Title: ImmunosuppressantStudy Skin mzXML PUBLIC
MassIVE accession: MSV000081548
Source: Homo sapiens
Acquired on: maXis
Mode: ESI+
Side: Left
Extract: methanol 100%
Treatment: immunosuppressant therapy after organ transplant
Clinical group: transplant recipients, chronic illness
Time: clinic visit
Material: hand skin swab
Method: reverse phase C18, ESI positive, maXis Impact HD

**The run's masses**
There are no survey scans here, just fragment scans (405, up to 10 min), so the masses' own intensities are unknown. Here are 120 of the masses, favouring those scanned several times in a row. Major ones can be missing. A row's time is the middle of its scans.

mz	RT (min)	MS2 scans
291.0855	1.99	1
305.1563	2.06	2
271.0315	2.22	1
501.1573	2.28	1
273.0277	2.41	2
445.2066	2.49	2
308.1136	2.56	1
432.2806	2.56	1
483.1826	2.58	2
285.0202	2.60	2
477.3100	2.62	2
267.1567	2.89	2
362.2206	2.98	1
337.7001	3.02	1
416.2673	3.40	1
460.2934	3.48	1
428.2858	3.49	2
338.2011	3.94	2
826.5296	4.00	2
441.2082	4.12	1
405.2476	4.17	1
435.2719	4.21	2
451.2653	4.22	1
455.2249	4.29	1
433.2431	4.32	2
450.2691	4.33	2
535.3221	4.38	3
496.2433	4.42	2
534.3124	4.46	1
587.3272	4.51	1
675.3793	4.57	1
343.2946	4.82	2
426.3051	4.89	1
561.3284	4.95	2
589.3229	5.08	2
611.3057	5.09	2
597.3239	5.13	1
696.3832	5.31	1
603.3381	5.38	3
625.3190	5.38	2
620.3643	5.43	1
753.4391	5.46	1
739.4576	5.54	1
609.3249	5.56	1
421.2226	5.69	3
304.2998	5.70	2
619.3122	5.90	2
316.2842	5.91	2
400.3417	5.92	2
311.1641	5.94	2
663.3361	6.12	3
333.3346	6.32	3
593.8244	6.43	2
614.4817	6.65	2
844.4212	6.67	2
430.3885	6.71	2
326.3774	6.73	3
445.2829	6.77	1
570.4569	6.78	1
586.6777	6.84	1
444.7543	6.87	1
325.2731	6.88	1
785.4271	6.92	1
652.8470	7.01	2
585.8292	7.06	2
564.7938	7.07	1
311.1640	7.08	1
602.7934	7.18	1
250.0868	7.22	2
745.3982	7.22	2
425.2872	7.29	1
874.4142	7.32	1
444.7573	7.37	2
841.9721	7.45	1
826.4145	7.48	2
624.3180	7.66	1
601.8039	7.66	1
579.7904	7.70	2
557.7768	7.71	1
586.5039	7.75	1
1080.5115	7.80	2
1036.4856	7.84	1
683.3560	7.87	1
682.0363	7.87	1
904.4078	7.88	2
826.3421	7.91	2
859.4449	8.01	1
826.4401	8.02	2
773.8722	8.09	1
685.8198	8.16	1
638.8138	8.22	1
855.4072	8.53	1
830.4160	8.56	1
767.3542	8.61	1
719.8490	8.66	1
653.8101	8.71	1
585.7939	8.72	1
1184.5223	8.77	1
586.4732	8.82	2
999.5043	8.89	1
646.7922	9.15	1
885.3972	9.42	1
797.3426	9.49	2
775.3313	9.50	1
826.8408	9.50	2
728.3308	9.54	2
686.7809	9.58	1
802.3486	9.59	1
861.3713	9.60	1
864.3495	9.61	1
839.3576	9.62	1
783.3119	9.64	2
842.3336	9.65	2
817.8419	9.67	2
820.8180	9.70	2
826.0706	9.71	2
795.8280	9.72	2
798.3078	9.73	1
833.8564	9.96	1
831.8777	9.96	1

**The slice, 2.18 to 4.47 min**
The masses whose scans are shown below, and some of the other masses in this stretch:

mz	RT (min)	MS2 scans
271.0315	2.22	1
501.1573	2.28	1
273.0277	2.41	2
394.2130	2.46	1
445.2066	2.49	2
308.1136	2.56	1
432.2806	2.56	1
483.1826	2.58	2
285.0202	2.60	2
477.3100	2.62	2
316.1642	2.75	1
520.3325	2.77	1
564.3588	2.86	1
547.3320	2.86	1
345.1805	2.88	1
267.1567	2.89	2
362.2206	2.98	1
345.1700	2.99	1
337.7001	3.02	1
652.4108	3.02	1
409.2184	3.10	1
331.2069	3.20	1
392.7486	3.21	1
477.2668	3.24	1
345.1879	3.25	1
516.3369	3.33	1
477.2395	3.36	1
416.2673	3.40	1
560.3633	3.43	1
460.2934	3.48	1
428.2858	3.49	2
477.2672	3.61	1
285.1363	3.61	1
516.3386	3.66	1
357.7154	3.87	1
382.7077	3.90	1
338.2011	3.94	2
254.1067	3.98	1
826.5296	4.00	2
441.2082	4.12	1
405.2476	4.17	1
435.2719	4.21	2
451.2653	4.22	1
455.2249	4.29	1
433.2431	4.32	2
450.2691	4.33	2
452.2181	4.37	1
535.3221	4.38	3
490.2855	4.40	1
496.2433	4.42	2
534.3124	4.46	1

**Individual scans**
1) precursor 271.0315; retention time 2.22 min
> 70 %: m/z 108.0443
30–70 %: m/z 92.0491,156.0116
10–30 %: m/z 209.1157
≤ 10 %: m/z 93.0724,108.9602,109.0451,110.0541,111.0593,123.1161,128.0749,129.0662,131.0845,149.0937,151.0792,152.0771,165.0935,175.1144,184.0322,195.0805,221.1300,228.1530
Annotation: [M+H]+ of C9H10N4O2S2; best candidate, uncertain: sulfamethizole, Cc1nnc(NS(=O)(=O)c2ccc(N)cc2)s1. Class: Benzene and substituted derivatives.
Structure candidates for C9H10N4O2S2 [M+H]+, most likely first: sulfamethizole, Cc1nnc(NS(=O)(=O)c2ccc(N)cc2)s1, p=58%; none of these, p=42%
Peak formulas, by exact mass: m/z 92.0491 C6H6N+ (C3H5N3O2S2 lost); m/z 108.0443 C6H6NO+ (C3H5N3OS2 lost); m/z 129.0662 C5H9N2O2+ (C4H2N2S2 lost); m/z 156.0116 C6H6NO2S+ (C3H5N3S lost)

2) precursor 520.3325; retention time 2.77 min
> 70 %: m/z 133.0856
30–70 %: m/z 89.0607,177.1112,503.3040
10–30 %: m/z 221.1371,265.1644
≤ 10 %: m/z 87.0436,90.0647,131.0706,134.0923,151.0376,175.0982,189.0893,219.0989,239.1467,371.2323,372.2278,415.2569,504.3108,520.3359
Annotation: Tentative: undecaethylene glycol (C22H46O12, [M+NH4]+), OCCOCCOCCOCCOCCOCCOCCOCCOCCOCCOCCO, or a close isomer. Class: Organic oxygen compounds / Organooxygen compounds.
Peak formulas, by exact mass: m/z 87.0436 C4H7O2+; m/z 89.0607 C4H9O2+; m/z 131.0706 C6H11O3+; m/z 221.1371 C10H21O5+; m/z 503.3040 C22H47O12+ (NH3 lost); m/z 520.3359 C22H50NO12+ (precursor)

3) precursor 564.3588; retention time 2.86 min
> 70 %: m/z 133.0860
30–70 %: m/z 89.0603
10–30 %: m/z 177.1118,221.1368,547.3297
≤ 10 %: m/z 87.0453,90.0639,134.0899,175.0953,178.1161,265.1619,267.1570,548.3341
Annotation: Best structure, with high confidence: dodecaethylene glycol, OCCOCCOCCOCCOCCOCCOCCOCCOCCOCCOCCOCCO (C24H50O13, [M+NH4]+).
Structure candidates for C24H50O13 [M+NH4]+, most likely first: dodecaethylene glycol, OCCOCCOCCOCCOCCOCCOCCOCCOCCOCCOCCOCCO, p=94%; none of these, p=6%
Peak formulas, by exact mass: m/z 89.0603 C4H9O2+ (piece *CCOCCO); m/z 547.3297 C24H51O13+ (NH3 lost)

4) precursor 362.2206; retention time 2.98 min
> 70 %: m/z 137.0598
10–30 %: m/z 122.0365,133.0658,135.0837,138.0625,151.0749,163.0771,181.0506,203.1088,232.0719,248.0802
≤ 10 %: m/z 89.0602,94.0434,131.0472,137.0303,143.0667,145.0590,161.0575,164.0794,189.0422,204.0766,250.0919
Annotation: Fragments with one fitting formula: 89.0602 C4H9O2+.

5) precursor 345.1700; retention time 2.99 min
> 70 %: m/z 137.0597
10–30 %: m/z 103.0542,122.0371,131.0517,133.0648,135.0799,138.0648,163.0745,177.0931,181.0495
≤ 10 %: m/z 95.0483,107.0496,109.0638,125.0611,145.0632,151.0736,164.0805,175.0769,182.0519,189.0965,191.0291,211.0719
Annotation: C20H25O5+; most likely C20H24O5 as [M+H]+. No structure assigned.
Structure candidates, most likely first: 3,4-Divanillyltetrahydrofuran, COc1cc(CC2COCC2Cc2ccc(O)c(OC)c2)ccc1O as [M+H]+, p=41%; Secoisolariciresinol, COc1cc(CC(CO)C(CO)Cc2ccc(O)c(OC)c2)ccc1O as [M+H-H2O]+, p=15%; C=C(Cc1ccc(O)c(OC)c1)C(CO)Cc1ccc(O)c(OC)c1 as [M+H]+, p=5%; CC=Cc1cc(OC)c(O)c(C(CO)Cc2ccc(O)c(OC)c2)c1 as [M+H]+, p=3%; none of these, p=36%
Peak formulas, by exact mass: m/z 95.0483 C6H7O+; m/z 103.0542 C8H7+; m/z 107.0496 C7H7O+; m/z 122.0371 C7H6O2+•; m/z 133.0648 C9H9O+; m/z 135.0799 C9H11O+; m/z 137.0597 C8H9O2+; m/z 181.0495 C9H9O4+ (C11H16O lost)

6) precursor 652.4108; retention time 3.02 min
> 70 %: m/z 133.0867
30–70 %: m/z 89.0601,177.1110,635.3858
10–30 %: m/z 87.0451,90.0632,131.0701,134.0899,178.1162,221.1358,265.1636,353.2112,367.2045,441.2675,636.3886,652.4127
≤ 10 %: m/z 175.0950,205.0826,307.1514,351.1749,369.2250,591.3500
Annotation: [M+NH4]+ of C28H58O15, probably HO-PEG14-OH, OCCOCCOCCOCCOCCOCCOCCOCCOCCOCCOCCOCCOCCOCCO. A better scan would help confirm this.
Structure candidates for C28H58O15 [M+NH4]+, most likely first: HO-PEG14-OH, OCCOCCOCCOCCOCCOCCOCCOCCOCCOCCOCCOCCOCCOCCO, p=78%; none of these, p=22%
Peak formulas, by exact mass: m/z 87.0451 C4H7O2+; m/z 89.0601 C4H9O2+ (piece *CCOCCO); m/z 131.0701 C6H11O3+; m/z 265.1636 C12H25O6+ (piece *CCOCCOCCOCCOCCOCCO); m/z 353.2112 C23H29O3+; m/z 635.3858 C28H59O15+ (NH3 lost); m/z 652.4127 C28H62NO15+ (precursor)

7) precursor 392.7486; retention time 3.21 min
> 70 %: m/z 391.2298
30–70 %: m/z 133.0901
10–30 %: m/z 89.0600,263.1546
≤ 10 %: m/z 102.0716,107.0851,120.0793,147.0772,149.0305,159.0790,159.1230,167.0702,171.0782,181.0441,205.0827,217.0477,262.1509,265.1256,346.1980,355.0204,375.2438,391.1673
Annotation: Fragments with one fitting formula: 107.0851 C8H11+, 89.0600 C4H9O2+.

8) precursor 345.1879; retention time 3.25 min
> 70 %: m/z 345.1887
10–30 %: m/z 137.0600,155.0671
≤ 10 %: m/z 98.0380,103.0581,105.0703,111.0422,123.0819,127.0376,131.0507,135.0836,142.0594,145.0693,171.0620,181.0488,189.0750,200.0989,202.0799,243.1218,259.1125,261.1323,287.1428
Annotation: Fragments with one fitting formula: 105.0703 C8H9+.

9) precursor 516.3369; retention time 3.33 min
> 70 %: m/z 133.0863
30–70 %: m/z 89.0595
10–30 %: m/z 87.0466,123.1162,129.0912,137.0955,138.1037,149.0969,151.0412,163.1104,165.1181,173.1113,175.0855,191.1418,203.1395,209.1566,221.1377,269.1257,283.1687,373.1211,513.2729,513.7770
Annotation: [M+NH4]+ of C23H46O11; best candidate, uncertain: C=CCOCCOCCOCCOCCOCCOCCOCCOCCOCCOCCO. Class: Organooxygen compounds. A better scan would help confirm this.
Structure candidates for C23H46O11 [M+NH4]+, most likely first: C=CCOCCOCCOCCOCCOCCOCCOCCOCCOCCOCCO, p=53%; none of these, p=47%
Peak formulas, by exact mass: m/z 89.0595 C4H9O2+; m/z 123.1162 C9H15+; m/z 129.0912 C7H13O2+; m/z 137.0955 C9H13O+; m/z 149.0969 C10H13O+; m/z 221.1377 C10H21O5+; m/z 269.1257 C13H19NO5+•; m/z 283.1687 C19H23O2+

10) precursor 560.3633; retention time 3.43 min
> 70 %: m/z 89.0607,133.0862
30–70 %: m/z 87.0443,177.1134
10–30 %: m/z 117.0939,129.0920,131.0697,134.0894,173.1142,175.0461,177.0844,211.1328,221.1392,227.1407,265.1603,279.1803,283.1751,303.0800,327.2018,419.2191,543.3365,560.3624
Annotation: Best ion formula, uncertain: C25H54NO12+.
Structure candidates, most likely first: C=CCOCCOCCOCCOCCOCCOCCOCCOCCOCCOCCOCCO as [M+NH4]+, p=7%; CC(C)(C)OC(=O)CCOCCOCCOCCOCCOCCOCCOCCOCCOCCO as [M+NH4]+, p=6%; CN(CCOCCOCCOCCOCCOCCO)CCOCCOCCOCCOCCOCCO as [M+H]+, p=4%; none of these, p=83%
Peak formulas, by exact mass: m/z 87.0443 C4H7O2+; m/z 89.0607 C4H9O2+; m/z 129.0920 C7H13O2+; m/z 131.0697 C6H11O3+; m/z 211.1328 C12H19O3+; m/z 221.1392 C10H21O5+; m/z 265.1603 C19H21O+; m/z 279.1803 C13H27O6+; m/z 283.1751 C12H27O7+; m/z 327.2018 C14H31O8+; m/z 543.3365 C25H51O12+ (NH3 lost); m/z 560.3624 C25H54NO12+ (precursor)

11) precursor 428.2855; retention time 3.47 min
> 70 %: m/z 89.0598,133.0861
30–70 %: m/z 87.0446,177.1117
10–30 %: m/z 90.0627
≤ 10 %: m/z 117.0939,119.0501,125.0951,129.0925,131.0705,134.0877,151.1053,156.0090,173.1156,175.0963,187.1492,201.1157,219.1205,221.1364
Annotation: C19H42NO9+; most likely C19H38O9 as [M+NH4]+. No structure assigned.
Structure candidates for C19H38O9 [M+NH4]+, most likely first: C=CCOCCOCCOCCOCCOCCOCCOCCOCCO, p=33%; CC(C)(C)OC(=O)CCOCCOCCOCCOCCOCCOCCO, p=14%; C=C(C)OCCOCCOCCOCCOCCOCCOCCOCCO, p=8%; OCCOCCOCCOCCOCCOCCOCCOC1CCCCO1, p=4%; COC(=O)CCOCCOCCOCCOCCOCCOCCOC(C)C, p=3%; none of these, p=38%
Peak formulas, by exact mass: m/z 87.0446 C4H7O2+; m/z 89.0598 C4H9O2+; m/z 119.0501 C8H7O+; m/z 131.0705 C6H11O3+; m/z 175.0963 C8H15O4+; m/z 187.1492 C14H19+

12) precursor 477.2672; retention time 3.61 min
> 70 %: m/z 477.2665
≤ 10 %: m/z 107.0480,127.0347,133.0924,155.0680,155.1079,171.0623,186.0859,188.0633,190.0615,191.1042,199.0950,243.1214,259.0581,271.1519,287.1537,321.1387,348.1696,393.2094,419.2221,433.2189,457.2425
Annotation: No confident match or formula.

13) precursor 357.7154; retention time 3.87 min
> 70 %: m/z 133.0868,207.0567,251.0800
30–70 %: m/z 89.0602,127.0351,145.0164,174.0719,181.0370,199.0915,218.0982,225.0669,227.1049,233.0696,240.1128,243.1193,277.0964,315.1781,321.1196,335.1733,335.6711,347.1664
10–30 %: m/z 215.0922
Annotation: Fragments with one fitting formula: 89.0602 C4H9O2+.

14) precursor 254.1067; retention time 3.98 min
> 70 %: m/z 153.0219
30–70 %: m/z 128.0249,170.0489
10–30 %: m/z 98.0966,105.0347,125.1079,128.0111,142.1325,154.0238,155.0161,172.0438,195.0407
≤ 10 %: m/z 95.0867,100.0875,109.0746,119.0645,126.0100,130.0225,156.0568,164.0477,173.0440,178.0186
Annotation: Fragments with one fitting formula: 125.1079 C7H13N2+, 98.0966 C6H12N+.

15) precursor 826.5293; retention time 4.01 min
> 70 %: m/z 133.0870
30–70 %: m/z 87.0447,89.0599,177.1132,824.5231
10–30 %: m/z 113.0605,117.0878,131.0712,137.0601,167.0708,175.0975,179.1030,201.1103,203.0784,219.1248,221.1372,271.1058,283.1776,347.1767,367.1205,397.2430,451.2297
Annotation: Fragments with one fitting formula: 131.0712 C6H11O3+, 113.0605 C6H9O2+, 89.0599 C4H9O2+, 87.0447 C4H7O2+.

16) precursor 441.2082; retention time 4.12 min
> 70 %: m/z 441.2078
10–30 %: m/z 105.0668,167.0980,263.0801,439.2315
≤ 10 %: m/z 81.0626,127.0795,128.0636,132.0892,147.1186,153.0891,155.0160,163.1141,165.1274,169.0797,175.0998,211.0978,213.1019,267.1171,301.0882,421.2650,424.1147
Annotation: Ion formula C20H34NaO9+; adduct and structure open. This ion alone may not settle the call.

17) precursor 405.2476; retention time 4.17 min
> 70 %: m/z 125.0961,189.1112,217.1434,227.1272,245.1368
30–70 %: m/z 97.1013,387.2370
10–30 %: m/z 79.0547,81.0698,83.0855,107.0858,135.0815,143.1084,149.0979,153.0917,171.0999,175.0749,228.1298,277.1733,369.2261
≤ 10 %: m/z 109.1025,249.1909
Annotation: Best ion formula, uncertain: C20H37O8+.
Peak formulas, by exact mass: m/z 79.0547 C6H7+; m/z 81.0698 C6H9+; m/z 83.0855 C6H11+; m/z 97.1013 C7H13+; m/z 107.0858 C8H11+; m/z 125.0961 C8H13O+; m/z 135.0815 C9H11O+; m/z 153.0917 C9H13O2+; m/z 175.0749 C11H11O2+; m/z 189.1112 C9H17O4+; m/z 217.1434 C11H21O4+ (C9H16O4 lost); m/z 227.1272 C12H19O4+ (C8H18O4 lost); m/z 369.2261 C20H33O6+ (2 H2O lost); m/z 387.2370 C20H35O7+ (H2O lost)

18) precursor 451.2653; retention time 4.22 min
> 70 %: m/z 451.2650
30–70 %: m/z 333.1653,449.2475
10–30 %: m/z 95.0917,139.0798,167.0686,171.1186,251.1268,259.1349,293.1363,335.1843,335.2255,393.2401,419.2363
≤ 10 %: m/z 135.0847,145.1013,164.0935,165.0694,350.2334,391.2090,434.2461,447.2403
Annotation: Fragments with one fitting formula: 145.1013 C11H13+.

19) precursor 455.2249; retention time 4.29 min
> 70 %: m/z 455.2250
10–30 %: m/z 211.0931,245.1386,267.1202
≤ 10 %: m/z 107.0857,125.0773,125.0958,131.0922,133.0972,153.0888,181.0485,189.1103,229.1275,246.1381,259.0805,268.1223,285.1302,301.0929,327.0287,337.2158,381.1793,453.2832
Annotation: Best ion formula, uncertain: C21H36NaO9+.
Peak formulas, by exact mass: m/z 107.0857 C8H11+; m/z 125.0958 C8H13O+; m/z 153.0888 C7H14NaO2+; m/z 181.0485 C9H9O4+; m/z 211.0931 C9H16NaO4+; m/z 245.1386 C12H21O5+; m/z 267.1202 C12H20NaO5+ (C9H16O4 lost); m/z 285.1302 C12H22NaO6+ (C9H14O3 lost); m/z 301.0929 C13H17O8+; m/z 455.2250 C21H36NaO9+ (precursor)

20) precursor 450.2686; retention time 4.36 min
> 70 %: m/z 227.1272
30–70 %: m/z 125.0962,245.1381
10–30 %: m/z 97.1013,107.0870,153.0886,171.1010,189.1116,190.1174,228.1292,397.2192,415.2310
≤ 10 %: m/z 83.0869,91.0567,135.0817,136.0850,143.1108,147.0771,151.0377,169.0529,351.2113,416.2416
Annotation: Best ion formula, uncertain: C21H40NO9+.
Peak formulas, by exact mass: m/z 97.1013 C7H13+; m/z 125.0962 C8H13O+; m/z 171.1010 C9H15O3+; m/z 189.1116 C9H17O4+; m/z 227.1272 C12H19O4+; m/z 245.1381 C12H21O5+; m/z 415.2310 C21H35O8+ (H2O + NH3 lost)

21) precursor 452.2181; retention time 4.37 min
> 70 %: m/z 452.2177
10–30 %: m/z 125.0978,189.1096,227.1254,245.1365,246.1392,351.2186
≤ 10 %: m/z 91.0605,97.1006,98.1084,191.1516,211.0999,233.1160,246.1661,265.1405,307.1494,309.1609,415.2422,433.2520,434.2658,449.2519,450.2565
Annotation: Fragments with one fitting formula: 97.1006 C7H13+.

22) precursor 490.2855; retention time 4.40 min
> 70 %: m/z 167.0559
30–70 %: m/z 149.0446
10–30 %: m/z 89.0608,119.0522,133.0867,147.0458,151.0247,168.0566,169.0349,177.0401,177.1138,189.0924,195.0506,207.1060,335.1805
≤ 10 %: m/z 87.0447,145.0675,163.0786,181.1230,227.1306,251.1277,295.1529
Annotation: Fragments with one fitting formula: 87.0447 C4H7O2+.

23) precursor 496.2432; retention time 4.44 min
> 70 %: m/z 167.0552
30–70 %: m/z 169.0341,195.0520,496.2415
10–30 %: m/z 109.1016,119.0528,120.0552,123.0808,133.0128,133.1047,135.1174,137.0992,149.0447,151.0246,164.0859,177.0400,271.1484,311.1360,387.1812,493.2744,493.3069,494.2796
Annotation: Fragments with one fitting formula: 135.1174 C10H15+, 123.0808 C8H11O+, 120.0552 C6H6N3+, 109.1016 C8H13+. Candidate ion formulas, none certain: C27H34N3O6+, score 0.10.

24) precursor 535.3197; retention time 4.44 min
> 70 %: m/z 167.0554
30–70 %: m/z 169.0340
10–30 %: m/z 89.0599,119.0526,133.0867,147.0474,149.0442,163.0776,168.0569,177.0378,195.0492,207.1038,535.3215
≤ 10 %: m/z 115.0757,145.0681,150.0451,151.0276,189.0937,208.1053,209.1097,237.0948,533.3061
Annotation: Fragments with one fitting formula: 89.0599 C4H9O2+.

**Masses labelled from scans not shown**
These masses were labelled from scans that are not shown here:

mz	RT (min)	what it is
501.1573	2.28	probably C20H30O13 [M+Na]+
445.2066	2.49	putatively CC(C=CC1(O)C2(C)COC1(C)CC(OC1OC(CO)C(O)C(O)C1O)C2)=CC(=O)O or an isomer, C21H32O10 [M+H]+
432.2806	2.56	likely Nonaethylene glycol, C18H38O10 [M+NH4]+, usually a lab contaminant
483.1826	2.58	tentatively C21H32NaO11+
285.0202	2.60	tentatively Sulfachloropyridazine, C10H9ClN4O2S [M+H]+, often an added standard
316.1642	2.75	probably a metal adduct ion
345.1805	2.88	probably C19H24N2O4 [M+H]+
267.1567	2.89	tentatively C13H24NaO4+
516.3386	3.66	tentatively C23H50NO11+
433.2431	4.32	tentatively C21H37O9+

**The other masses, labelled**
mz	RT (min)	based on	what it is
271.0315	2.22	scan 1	tentatively sulfamethizole, C9H10N4O2S2 [M+H]+, often an added standard
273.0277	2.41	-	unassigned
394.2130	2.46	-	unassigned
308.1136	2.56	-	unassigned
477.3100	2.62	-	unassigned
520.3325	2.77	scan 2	tentatively undecaethylene glycol or an isomer, C22H46O12 [M+NH4]+, usually a lab contaminant
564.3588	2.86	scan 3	dodecaethylene glycol, C24H50O13 [M+NH4]+, usually a lab contaminant
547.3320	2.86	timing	probably [M+H]+ of the molecule that gives 564.3588 (dodecaethylene glycol), usually a lab contaminant
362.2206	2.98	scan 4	unassigned
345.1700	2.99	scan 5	probably C20H24O5 [M+H]+
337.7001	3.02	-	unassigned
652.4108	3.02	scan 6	likely HO-PEG14-OH, C28H58O15 [M+NH4]+, usually a lab contaminant
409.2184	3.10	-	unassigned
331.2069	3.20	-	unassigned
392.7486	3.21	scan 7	unassigned
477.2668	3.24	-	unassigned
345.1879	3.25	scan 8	unassigned
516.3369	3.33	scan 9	tentatively C=CCOCCOCCOCCOCCOCCOCCOCCOCCOCCOCCO, C23H46O11 [M+NH4]+, usually a lab contaminant
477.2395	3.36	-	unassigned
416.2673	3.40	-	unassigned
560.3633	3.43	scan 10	tentatively C25H54NO12+
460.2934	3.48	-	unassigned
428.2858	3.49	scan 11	probably C19H38O9 [M+NH4]+
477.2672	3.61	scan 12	unassigned
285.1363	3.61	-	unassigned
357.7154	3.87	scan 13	unassigned
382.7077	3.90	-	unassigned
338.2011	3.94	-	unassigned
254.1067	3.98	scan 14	unassigned
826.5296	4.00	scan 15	unassigned
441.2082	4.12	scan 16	probably C20H34NaO9+
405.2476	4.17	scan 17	tentatively C20H37O8+
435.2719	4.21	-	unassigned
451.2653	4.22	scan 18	unassigned
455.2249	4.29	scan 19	tentatively C21H36NaO9+
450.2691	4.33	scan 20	tentatively C21H40NO9+
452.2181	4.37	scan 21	unassigned
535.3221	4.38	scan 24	unassigned
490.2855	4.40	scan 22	unassigned
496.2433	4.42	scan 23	unassigned
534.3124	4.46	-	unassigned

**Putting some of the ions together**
- At 2.86 min, 2 masses probably come from one molecule, dodecaethylene glycol (C24H50O13), usually a lab contaminant: 564.3588 [M+NH4]+ and 547.3320 [M+H]+.